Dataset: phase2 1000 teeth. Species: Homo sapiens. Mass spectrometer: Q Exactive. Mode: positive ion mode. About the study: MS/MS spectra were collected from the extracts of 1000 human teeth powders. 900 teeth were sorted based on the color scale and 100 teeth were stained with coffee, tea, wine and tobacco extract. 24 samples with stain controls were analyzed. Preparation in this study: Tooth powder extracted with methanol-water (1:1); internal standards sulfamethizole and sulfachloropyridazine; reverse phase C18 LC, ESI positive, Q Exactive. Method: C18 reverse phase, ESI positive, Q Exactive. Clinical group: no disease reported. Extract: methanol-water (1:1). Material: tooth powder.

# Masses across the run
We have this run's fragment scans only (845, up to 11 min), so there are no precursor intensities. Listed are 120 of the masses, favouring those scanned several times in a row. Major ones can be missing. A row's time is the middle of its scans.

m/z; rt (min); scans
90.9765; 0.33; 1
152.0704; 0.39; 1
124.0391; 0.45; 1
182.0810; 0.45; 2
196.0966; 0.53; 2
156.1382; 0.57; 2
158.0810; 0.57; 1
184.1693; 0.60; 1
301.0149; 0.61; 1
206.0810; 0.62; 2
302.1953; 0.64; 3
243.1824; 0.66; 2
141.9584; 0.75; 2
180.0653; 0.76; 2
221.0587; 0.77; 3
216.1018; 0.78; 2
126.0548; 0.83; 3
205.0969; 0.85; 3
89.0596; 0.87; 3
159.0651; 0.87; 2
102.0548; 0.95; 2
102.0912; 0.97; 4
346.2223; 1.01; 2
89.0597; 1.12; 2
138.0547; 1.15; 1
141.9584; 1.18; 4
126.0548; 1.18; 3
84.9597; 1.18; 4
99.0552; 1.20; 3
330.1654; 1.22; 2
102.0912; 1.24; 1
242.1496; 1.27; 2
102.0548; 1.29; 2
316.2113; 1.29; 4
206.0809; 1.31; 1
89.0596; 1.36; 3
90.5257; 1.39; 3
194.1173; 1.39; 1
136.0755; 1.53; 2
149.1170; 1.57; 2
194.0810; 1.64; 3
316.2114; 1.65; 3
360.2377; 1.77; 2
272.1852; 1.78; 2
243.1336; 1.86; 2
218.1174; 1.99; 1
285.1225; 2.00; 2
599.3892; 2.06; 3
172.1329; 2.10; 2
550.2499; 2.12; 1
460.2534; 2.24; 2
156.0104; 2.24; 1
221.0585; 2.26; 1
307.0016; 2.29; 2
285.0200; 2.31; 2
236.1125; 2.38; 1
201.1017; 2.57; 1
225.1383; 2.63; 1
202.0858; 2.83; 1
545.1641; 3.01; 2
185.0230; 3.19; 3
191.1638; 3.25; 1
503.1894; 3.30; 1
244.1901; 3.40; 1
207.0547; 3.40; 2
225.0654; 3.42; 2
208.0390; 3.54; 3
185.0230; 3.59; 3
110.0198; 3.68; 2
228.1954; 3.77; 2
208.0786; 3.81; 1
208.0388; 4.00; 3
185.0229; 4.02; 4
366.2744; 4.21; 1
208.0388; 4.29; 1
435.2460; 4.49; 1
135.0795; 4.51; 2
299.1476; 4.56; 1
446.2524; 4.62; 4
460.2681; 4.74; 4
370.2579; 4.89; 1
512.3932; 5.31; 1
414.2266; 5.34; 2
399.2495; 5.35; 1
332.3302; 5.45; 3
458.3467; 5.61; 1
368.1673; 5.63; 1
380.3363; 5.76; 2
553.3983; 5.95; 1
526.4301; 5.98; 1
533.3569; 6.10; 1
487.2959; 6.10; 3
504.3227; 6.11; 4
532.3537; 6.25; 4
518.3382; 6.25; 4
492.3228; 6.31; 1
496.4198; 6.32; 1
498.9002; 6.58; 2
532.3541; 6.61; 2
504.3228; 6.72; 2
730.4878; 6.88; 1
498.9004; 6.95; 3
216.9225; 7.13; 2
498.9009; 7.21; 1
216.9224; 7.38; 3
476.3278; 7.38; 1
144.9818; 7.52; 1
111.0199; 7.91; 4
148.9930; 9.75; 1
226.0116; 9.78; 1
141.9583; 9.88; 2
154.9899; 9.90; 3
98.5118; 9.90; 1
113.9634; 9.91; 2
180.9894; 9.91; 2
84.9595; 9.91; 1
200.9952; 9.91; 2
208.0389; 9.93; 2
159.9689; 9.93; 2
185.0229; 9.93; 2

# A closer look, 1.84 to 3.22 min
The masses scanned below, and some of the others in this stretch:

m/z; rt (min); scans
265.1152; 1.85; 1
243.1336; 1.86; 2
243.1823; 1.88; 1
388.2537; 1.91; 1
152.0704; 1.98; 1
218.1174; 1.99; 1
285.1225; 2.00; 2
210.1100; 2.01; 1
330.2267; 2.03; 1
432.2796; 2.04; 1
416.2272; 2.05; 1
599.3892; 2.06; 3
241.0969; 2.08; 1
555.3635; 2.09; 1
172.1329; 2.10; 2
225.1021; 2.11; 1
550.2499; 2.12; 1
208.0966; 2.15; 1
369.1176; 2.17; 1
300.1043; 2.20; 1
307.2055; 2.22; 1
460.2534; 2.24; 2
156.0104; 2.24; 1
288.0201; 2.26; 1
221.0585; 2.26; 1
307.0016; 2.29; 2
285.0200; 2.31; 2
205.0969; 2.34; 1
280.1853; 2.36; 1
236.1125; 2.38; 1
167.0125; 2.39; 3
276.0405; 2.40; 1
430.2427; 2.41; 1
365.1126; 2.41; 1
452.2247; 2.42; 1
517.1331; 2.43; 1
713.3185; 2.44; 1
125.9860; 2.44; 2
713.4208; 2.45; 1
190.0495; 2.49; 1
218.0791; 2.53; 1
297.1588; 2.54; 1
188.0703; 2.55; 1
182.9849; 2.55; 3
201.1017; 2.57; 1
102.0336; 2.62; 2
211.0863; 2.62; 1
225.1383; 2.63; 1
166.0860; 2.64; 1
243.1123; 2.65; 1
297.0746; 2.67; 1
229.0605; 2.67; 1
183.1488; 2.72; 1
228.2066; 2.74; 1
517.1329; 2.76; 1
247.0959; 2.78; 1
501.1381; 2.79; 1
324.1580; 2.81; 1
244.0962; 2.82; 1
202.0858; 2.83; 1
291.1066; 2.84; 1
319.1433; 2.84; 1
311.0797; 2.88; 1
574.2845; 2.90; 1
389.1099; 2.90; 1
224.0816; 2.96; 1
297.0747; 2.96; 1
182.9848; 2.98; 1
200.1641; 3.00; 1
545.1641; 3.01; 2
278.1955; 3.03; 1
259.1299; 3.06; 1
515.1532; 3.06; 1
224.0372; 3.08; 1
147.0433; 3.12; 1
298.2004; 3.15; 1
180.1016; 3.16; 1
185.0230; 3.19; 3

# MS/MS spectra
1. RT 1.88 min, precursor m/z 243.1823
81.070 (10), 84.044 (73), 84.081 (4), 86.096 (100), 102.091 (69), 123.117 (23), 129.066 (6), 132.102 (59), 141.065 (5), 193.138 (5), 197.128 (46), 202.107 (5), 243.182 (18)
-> Small ions: 141.065 C6H9N2O2+, 132.102 C6H14NO2+, 129.066 C5H9N2O2+, 123.117 C9H15+, 102.091 C5H12NO+, 86.096 C5H12N+, 84.044 C4H6NO+, 81.070 C6H9+. Often a marker: 86.096 (leucine or isoleucine immonium), 84.044 (glutamate or glutamine fragment); isomers are possible. Ranked ion formulas (unconfirmed): C11H23N4O2+, score 0.09. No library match.

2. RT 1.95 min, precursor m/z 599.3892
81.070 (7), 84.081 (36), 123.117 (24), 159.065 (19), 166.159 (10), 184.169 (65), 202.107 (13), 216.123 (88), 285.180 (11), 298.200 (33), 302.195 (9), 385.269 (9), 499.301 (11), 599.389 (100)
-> Tentative composition C31H55N2O9+. Confidence 0.67.
Peak assignments:
81.070: C6H9+
84.081: C5H10N+
123.117: C9H15+
159.065: C7H11O4+
166.159: C11H20N+
184.169: C11H22NO+
202.107: C9H16NO4+
216.123: C10H18NO4+
285.180: C14H25N2O4+
298.200: C16H28NO4+
302.195: C15H28NO5+
385.269: C20H37N2O5+
499.301: C25H43N2O8+
599.389: C31H55N2O9+ precursor

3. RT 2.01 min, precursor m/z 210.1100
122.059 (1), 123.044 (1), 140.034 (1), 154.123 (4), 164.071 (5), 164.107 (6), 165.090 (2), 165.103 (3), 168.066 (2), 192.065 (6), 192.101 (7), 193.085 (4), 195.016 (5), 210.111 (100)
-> Tentative composition C9H17NNaO3+. Another ion of the same compound would help confirm this.

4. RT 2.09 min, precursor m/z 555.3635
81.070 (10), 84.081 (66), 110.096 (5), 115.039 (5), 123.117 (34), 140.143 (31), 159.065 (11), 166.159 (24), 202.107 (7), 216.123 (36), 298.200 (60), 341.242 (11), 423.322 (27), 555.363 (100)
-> Tentative composition C29H51N2O8+. Confidence 0.55.
Peak assignments:
81.070: C6H9+
84.081: C5H10N+
110.096: C7H12N+
115.039: C5H7O3+
123.117: C9H15+
140.143: C9H18N+
159.065: C7H11O4+
166.159: C11H20N+
202.107: C9H16NO4+
216.123: C10H18NO4+
298.200: C16H28NO4+
341.242: C18H33N2O4+
423.322: C24H43N2O4+
555.363: C29H51N2O8+ precursor

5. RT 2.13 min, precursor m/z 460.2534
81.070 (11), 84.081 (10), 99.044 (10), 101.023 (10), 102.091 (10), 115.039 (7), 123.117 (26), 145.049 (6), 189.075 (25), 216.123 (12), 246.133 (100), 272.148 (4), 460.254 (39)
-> Likely formula C22H37NO9 ([M+H]+, ion C22H38NO9+). Confidence 0.87.
Candidates for C22H37NO9 [M+H]+, with the chance of each:
COC(=O)CCC(=O)OC1CC(C)(C)N(CCOC(=O)CCC(=O)OCCO)C(C)(C)C1 (in silico) 0.20
none of these 0.80
Peak assignments:
81.070: C6H9+
84.081: C5H10N+
99.044: C5H7O2+
101.023: C4H5O3+
102.091: C5H12NO+
115.039: C5H7O3+
123.117: C9H15+
145.049: C6H9O4+
189.075: C8H13O5+
216.123: C10H18NO4+
246.133: C11H20NO5+
272.148: C13H22NO5+
460.254: C22H38NO9+ precursor

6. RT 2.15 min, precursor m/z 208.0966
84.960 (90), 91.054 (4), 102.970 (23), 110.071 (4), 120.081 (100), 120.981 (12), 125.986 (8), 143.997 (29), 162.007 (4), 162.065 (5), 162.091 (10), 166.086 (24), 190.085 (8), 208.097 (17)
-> C11H13NO3, seen as [M+H]+; assigned to N-acetylphenylalanine, CC(=O)NC(Cc1ccccc1)C(=O)O. Some main peaks are unassigned, so the spectrum may be mixed.

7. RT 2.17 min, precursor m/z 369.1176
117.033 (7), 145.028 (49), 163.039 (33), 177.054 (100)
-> [M+H]+ of C17H20O9; best candidate, uncertain: 3-O-Feruloylquinic acid, COc1cc(C=CC(=O)OC2CC(O)(C(=O)O)CC(O)C2O)ccc1O. Confidence 0.69.
Candidates for C17H20O9 [M+H]+, with the chance of each:
3-O-Feruloylquinic acid, COc1cc(C=CC(=O)OC2CC(O)(C(=O)O)CC(O)C2O)ccc1O 0.69
COc1ccc(C=CC(=O)OC2CC(O)(C(=O)O)CC(O)C2O)cc1O 0.08
4-Feruloylquinic acid, COc1cc(C=CC(=O)OC2C(O)CC(O)(C(=O)O)CC2O)ccc1O 0.04
none of these 0.19
Peak assignments:
117.033: C8H5O+
145.028: C9H5O2+
163.039: C9H7O3+
177.054: C10H9O3+

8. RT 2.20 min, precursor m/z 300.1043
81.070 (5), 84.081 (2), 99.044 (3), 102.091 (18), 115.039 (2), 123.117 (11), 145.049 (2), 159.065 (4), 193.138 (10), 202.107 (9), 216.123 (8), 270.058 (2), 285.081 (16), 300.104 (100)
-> Small ions: 115.039 C5H7O3+, 102.091 C5H12NO+, 99.044 C5H7O2+, 84.081 C5H10N+, 81.070 C6H9+. Ranked ion formulas (unconfirmed): C11H19NNaO7+, score 0.15. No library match.

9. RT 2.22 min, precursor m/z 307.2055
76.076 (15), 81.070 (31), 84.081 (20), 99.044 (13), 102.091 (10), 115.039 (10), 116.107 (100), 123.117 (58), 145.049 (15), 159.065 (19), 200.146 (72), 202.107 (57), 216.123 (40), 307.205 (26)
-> Small ions: 123.117 C9H15+, 102.091 C5H12NO+, 99.044 C5H7O2+, 84.081 C5H10N+, 81.070 C6H9+, 76.076 C3H10NO+. Often a marker: 84.081 (lysine or pipecolate immonium); isomers are possible. Formula: undetermined. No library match.

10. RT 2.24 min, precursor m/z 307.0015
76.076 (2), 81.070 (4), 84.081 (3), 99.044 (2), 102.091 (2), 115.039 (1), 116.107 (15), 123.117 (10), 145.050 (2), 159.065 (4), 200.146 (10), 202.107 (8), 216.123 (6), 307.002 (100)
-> Composition C10H9ClN4NaO2S+; not identified further. Another ion of the same compound would help confirm this.

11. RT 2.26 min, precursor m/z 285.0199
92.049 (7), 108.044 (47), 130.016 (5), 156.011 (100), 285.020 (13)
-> [M+H]+ of Sulfachloropyridazine (C10H9ClN4O2S); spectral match. c1(NS(=O)(=O)c2ccc(N)cc2)ccc(Cl)nn1.
Peak assignments:
92.049: C6H6N+ (*c1ccc(N)cc1)
108.044: C6H6NO+
130.016: C4H5ClN3+ (*Nc1ccc(Cl)nn1)
156.011: C6H6NO2S+ (*S(=O)(=O)c1ccc(N)cc1)
285.020: C10H10ClN4O2S+ precursor

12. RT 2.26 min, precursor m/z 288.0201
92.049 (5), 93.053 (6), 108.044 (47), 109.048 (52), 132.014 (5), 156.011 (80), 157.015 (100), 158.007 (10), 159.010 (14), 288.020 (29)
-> Likely Cc1onc(NS(=O)(=O)c2ccc(N)cc2)c1Cl (C10H10ClN3O3S, [M+H]+). Confidence 0.73.
Candidates for C10H10ClN3O3S [M+H]+, with the chance of each:
Cc1onc(NS(=O)(=O)c2ccc(N)cc2)c1Cl 0.73
none of these 0.27
Peak assignments:
92.049: C6H6N+ (*c1ccc(N)cc1)
108.044: C6H6NO+
156.011: C6H6NO2S+ (*S(=O)(=O)c1ccc(N)cc1)
159.010: C6H7O3S+
288.020: C10H11ClN3O3S+ precursor

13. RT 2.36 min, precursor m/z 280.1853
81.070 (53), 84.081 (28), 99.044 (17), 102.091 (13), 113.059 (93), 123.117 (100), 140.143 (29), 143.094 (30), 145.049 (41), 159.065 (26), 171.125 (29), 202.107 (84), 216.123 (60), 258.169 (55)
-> Small ions: 140.143 C9H18N+, 123.117 C9H15+, 102.091 C5H12NO+, 84.081 C5H10N+, 81.070 C6H9+. Often a marker: 84.081 (lysine or pipecolate immonium); isomers are possible. Formula: undetermined. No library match.

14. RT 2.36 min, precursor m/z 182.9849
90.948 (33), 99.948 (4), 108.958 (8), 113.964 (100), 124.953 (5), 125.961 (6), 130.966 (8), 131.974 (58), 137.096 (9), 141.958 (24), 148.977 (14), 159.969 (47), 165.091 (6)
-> Reads as inorganic or metal-containing ion. Confidence 0.80.

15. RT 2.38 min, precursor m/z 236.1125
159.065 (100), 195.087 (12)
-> Likely triacetin, CC(=O)OCC(COC(C)=O)OC(C)=O (C9H14O6, [M+NH4]+). Confidence 0.80.
Candidates for C9H14O6 [M+NH4]+, with the chance of each:
triacetin, CC(=O)OCC(COC(C)=O)OC(C)=O 0.80
1,1-diacetyloxypropan-2-yl acetate, CC(=O)OC(C)C(OC(C)=O)OC(C)=O 0.04
none of these 0.16
Peak assignments:
159.065: C7H11O4+ loss of C2H7NO2

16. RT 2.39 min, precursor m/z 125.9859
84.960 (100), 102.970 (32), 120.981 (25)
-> Likely calcium adduct ion: CaC3H4NO2+. Confidence 0.65.

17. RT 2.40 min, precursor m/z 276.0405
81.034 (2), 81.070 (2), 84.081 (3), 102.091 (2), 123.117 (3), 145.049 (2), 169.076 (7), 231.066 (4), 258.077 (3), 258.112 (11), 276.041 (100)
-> Small ions: 81.034 C5H5O+. Formula: undetermined. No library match.

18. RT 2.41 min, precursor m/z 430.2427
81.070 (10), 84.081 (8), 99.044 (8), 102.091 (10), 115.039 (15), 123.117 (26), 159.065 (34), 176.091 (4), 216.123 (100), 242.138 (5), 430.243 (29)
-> Likely COC(=O)CCC(=O)OCCN1C(C)(C)CC(OC(=O)CCC(=O)OC)CC1(C)C (C21H35NO8, [M+H]+). Confidence 0.78.
Candidates for C21H35NO8 [M+H]+, with the chance of each:
COC(=O)CCC(=O)OCCN1C(C)(C)CC(OC(=O)CCC(=O)OC)CC1(C)C 0.78
none of these 0.22
Peak assignments:
81.070: C6H9+
84.081: C5H10N+ tetrahydropyridinium (piperidine type)
99.044: C5H7O2+
102.091: C5H12NO+
115.039: C5H7O3+ (*C(=O)CCC(=O)OC)
123.117: C9H15+
159.065: C7H11O4+ (*CCOC(=O)CCC(=O)OC)
176.091: C7H14NO4+
216.123: C10H18NO4+
242.138: C12H20NO4+
430.243: C21H36NO8+ precursor

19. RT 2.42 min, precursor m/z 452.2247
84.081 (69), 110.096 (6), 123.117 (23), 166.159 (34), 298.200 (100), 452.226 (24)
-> Comes out with scan 18, and together they fit one molecule, C21H35NO8, as [M+H]+ there and [M+Na]+ here. [M+Na]+ of C21H35NO8; best candidate, uncertain: COC(=O)CCC(=O)OCCN1C(C)(C)CC(OC(=O)CCC(=O)OC)CC1(C)C. Confidence 0.52.
Candidates for C21H35NO8 [M+Na]+, with the chance of each:
COC(=O)CCC(=O)OCCN1C(C)(C)CC(OC(=O)CCC(=O)OC)CC1(C)C 0.52
none of these 0.48
Peak assignments:
84.081: C5H10N+
110.096: C7H12N+
123.117: C9H15+
166.159: C11H20N+
298.200: C16H28NO4+
452.226: C21H35NNaO8+ precursor

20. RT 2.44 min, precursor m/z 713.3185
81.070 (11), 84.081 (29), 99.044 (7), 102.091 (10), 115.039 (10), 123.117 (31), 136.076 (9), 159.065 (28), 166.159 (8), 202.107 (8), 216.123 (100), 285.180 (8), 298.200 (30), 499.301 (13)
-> Small ions: 166.159 C11H20N+, 136.076 C8H10NO+, 123.117 C9H15+, 115.039 C5H7O3+, 102.091 C5H12NO+, 99.044 C5H7O2+, 84.081 C5H10N+, 81.070 C6H9+. Often a marker: 84.081 (lysine or pipecolate immonium); isomers are possible. Formula: undetermined. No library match.

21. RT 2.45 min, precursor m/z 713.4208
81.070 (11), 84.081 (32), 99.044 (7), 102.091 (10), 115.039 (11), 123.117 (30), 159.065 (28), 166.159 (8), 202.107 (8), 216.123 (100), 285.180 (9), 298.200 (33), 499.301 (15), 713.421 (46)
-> Tentative composition C36H61N2O12+. Confidence 0.67.
Peak assignments:
81.070: C6H9+
84.081: C5H10N+
99.044: C5H7O2+
102.091: C5H12NO+
115.039: C5H7O3+
123.117: C9H15+
159.065: C7H11O4+
166.159: C11H20N+
202.107: C9H16NO4+
216.123: C10H18NO4+
285.180: C14H25N2O4+
298.200: C16H28NO4+
499.301: C25H43N2O8+
713.421: C36H61N2O12+ precursor

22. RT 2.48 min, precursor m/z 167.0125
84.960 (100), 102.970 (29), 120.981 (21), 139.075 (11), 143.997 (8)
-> Reads as inorganic or metal-containing ion. Confidence 0.80.

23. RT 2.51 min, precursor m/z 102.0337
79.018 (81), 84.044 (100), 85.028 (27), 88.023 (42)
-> Formula: undetermined. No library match.

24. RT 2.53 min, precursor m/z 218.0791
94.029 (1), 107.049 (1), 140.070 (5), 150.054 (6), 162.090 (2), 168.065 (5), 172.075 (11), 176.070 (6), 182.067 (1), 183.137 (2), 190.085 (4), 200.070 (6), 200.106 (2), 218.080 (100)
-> Tentative composition C12H12NO3+. Confidence 0.79.
Peak assignments:
94.029: C5H4NO+
107.049: C7H7O+
150.054: C8H8NO2+ loss of C4H4O
162.090: C10H12NO+ loss of C2O2
168.065: C8H10NO3+ loss of C4H2
172.075: C11H10NO+ loss of CH2O2
176.070: C10H10NO2+ loss of C2H2O
190.085: C11H12NO2+ loss of CO
200.070: C12H10NO2+ loss of H2O
218.080: C12H12NO3+ precursor

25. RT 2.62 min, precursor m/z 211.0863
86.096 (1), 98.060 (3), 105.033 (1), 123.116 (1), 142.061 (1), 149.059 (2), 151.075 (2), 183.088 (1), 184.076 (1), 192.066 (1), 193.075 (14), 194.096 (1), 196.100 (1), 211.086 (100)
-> Likely formula C13H10N2O ([M+H]+, ion C13H11N2O+). Confidence 0.77.
Candidates for C13H10N2O [M+H]+, with the chance of each:
1-acetyl beta carboline, CC(=O)c1nccc2c1[nH]c1ccccc12 0.13
none of these 0.87
Peak assignments:
105.033: C7H5O+
184.076: C12H10NO+ loss of HCN
193.075: C13H9N2+ loss of H2O
211.086: C13H11N2O+ precursor

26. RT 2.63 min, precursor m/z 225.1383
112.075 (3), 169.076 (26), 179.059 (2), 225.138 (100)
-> Likely formula C15H16N2 ([M+H]+, ion C15H17N2+). Confidence 0.76.
Peak assignments:
169.076: C11H9N2+ loss of C4H8
225.138: C15H17N2+ precursor

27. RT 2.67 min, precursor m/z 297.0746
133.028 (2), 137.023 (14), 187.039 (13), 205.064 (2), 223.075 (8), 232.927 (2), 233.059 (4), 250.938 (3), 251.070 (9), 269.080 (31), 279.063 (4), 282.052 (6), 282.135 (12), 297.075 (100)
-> Tentative composition C17H13O5+. Confidence 0.51.
Peak assignments:
133.028: C8H5O2+
137.023: C7H5O3+
187.039: C11H7O3+
205.064: C15H9O+ loss of C2H4O4
223.075: C15H11O2+ loss of C2H2O3
233.059: C16H9O2+ loss of CH2O2 + H2O
251.070: C16H11O3+ loss of CH2O2
269.080: C16H13O4+ loss of CO
282.052: C16H10O5+•
297.075: C17H13O5+ precursor

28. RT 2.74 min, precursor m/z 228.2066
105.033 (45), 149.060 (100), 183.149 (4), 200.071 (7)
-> Tentative composition C12H26N3O+. This scan alone may not settle the call.

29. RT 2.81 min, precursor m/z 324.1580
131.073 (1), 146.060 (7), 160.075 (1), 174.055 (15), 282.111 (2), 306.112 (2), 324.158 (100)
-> Tentative composition C20H22NO3+. Confidence 0.53.
Peak assignments:
146.060: C9H8NO+
160.075: C10H10NO+
174.055: C10H8NO2+
282.111: C17H16NO3+ loss of C3H6
324.158: C20H22NO3+ precursor

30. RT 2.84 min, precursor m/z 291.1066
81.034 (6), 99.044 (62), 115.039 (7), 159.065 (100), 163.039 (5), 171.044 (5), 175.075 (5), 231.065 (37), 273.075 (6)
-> Losses from the precursor: C5H8O4 to 159.065. Small ions: 115.039 C5H7O3+, 99.044 C5H7O2+, 81.034 C5H5O+. Formula: undetermined. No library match.

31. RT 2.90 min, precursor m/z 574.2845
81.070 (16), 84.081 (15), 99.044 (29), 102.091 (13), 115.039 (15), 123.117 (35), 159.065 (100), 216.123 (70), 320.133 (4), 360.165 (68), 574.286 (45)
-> Tentative composition C27H44NO12+. Confidence 0.78.
Peak assignments:
81.070: C6H9+
84.081: C5H10N+
99.044: C5H7O2+
102.091: C5H12NO+
115.039: C5H7O3+
123.117: C9H15+
159.065: C7H11O4+
216.123: C10H18NO4+
320.133: C13H22NO8+
360.165: C16H26NO8+
574.286: C27H44NO12+ precursor

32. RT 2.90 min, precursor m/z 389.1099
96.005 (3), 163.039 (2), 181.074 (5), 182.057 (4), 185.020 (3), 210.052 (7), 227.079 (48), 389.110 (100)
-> [M+Na]+ of C20H18N2O5; best candidate, uncertain: N-Caffeoyltryptophan, O=C(C=Cc1ccc(O)c(O)c1)NC(Cc1c[nH]c2ccccc12)C(=O)O. Another ion of the same compound would help confirm this. Confidence 0.64.
Peak assignments:
96.005: C2H3NNaO2+
163.039: C9H7O3+
181.074: C10H10N2Na+
182.057: C10H9NNaO+
210.052: C11H9NNaO2+
227.079: C11H12N2NaO2+
389.110: C20H18N2NaO5+ precursor

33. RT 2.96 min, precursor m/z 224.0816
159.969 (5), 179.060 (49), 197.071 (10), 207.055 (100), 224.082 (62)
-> Likely phenazine-1-carboxamide, NC(=O)c1cccc2nc3ccccc3nc12 (C13H9N3O, [M+H]+). Confidence 0.86. Class: Diazanaphthalenes.
Candidates for C13H9N3O [M+H]+, with the chance of each:
phenazine-1-carboxamide, NC(=O)c1cccc2nc3ccccc3nc12 0.86
none of these 0.14
Peak assignments:
179.060: C12H7N2+ loss of CH3NO
197.071: C12H9N2O+ loss of HCN
207.055: C13H7N2O+ loss of NH3
224.082: C13H10N3O+ precursor

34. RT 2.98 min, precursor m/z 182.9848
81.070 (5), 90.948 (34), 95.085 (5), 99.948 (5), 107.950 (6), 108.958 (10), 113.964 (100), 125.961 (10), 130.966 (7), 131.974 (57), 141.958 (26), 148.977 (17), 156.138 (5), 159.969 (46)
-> Reads as inorganic or metal-containing ion. Confidence 0.80.

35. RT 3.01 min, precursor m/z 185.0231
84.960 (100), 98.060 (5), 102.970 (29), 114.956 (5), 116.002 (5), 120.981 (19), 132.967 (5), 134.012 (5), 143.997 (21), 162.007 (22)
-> Likely calcium adduct ion: CaC5H9N2O3+. Confidence 0.93.

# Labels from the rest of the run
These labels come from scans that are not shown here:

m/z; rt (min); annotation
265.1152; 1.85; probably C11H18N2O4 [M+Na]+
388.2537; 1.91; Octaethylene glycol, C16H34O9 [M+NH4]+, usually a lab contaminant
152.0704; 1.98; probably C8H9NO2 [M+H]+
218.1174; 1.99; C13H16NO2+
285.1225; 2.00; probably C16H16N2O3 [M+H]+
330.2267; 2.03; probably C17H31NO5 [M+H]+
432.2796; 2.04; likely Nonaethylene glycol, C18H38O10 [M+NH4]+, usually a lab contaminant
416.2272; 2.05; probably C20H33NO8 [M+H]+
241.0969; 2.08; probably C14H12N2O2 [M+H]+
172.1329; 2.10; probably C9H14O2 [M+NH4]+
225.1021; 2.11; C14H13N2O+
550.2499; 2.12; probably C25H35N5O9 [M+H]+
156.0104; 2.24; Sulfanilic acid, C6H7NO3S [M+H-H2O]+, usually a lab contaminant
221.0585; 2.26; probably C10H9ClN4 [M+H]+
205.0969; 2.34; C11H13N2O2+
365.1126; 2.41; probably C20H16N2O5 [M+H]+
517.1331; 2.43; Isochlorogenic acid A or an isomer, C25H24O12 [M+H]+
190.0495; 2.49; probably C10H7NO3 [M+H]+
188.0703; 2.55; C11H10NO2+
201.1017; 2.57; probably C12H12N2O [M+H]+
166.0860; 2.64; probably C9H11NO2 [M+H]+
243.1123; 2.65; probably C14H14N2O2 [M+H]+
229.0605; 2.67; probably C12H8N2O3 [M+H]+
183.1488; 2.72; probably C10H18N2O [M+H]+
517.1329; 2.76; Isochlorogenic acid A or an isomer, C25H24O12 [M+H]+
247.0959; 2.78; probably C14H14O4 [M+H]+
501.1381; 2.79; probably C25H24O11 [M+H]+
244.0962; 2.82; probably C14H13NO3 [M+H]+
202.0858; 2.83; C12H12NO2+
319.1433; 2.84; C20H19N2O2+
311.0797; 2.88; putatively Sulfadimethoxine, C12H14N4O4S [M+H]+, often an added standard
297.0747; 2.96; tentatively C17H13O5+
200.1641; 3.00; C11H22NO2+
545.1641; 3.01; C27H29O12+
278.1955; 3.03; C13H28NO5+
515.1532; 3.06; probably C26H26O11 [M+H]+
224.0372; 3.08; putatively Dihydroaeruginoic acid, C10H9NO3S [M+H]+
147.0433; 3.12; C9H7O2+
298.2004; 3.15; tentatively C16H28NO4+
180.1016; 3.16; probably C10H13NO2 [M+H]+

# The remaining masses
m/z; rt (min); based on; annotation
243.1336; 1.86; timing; probably [M+H]+ of the molecule that gives 265.1152 (C11H18N2O4)
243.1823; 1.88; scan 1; unassigned
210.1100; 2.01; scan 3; tentatively C9H17NNaO3+
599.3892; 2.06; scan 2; tentatively C31H55N2O9+
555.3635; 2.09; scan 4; tentatively C29H51N2O8+
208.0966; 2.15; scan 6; likely N-acetylphenylalanine, C11H13NO3 [M+H]+ (the spectrum may be mixed)
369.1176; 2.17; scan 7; tentatively 3-O-Feruloylquinic acid, C17H20O9 [M+H]+
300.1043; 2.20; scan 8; unassigned
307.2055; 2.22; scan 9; unassigned
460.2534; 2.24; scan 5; probably C22H37NO9 [M+H]+
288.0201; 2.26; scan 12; likely Cc1onc(NS(=O)(=O)c2ccc(N)cc2)c1Cl, C10H10ClN3O3S [M+H]+, often an added standard
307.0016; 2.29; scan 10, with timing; probably [M+Na]+ of the molecule that gives 285.0200 (putatively Sulfachloropyridazine), often an added standard
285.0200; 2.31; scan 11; putatively Sulfachloropyridazine, C10H9ClN4O2S [M+H]+, often an added standard
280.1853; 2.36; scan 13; unassigned
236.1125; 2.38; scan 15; likely triacetin, C9H14O6 [M+NH4]+
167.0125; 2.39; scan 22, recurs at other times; probably an inorganic or metal-containing ion (perhaps background, or a peak's tail)
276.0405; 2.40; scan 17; unassigned
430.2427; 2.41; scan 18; likely COC(=O)CCC(=O)OCCN1C(C)(C)CC(OC(=O)CCC(=O)OC)CC1(C)C, C21H35NO8 [M+H]+, usually a lab contaminant
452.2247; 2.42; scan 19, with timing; probably [M+Na]+ of the molecule that gives 430.2427 (C21H35NO8), usually a lab contaminant
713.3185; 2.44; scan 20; unassigned
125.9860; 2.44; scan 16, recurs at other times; probably a calcium adduct ion (perhaps background, or a peak's tail)
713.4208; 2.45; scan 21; tentatively C36H61N2O12+
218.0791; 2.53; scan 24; tentatively C12H12NO3+
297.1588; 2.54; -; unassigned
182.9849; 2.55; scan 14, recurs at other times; probably an inorganic or metal-containing ion (perhaps background, or a peak's tail)
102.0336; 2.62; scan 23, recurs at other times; unassigned (perhaps background, or a peak's tail)
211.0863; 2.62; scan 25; probably C13H10N2O [M+H]+
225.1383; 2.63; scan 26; probably C15H16N2 [M+H]+
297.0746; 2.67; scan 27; tentatively C17H13O5+
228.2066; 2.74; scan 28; tentatively C12H26N3O+
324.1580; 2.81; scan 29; tentatively C20H22NO3+
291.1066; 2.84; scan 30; unassigned
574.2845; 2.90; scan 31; tentatively C27H44NO12+
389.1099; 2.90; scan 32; tentatively N-Caffeoyltryptophan, C20H18N2O5 [M+Na]+
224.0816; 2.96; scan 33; likely phenazine-1-carboxamide, C13H9N3O [M+H]+
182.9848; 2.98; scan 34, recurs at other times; probably an inorganic or metal-containing ion (perhaps background, or a peak's tail)
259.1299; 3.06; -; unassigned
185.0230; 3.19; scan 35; probably a calcium adduct ion

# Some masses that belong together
- At 1.85 min, 2 masses probably come from one molecule, C11H18N2O4: 265.1152 [M+Na]+ and 243.1336 [M+H]+.
- At 2.31 min, 2 masses probably come from one molecule, putatively Sulfachloropyridazine (C10H9ClN4O2S), often an added standard: 285.0200 [M+H]+ and 307.0016 [M+Na]+.
- At 2.41 min, 2 masses probably come from one molecule, likely COC(=O)CCC(=O)OCCN1C(C)(C)CC(OC(=O)CCC(=O)OC)CC1(C)C (C21H35NO8), usually a lab contaminant: 430.2427 [M+H]+ and 452.2247 [M+Na]+.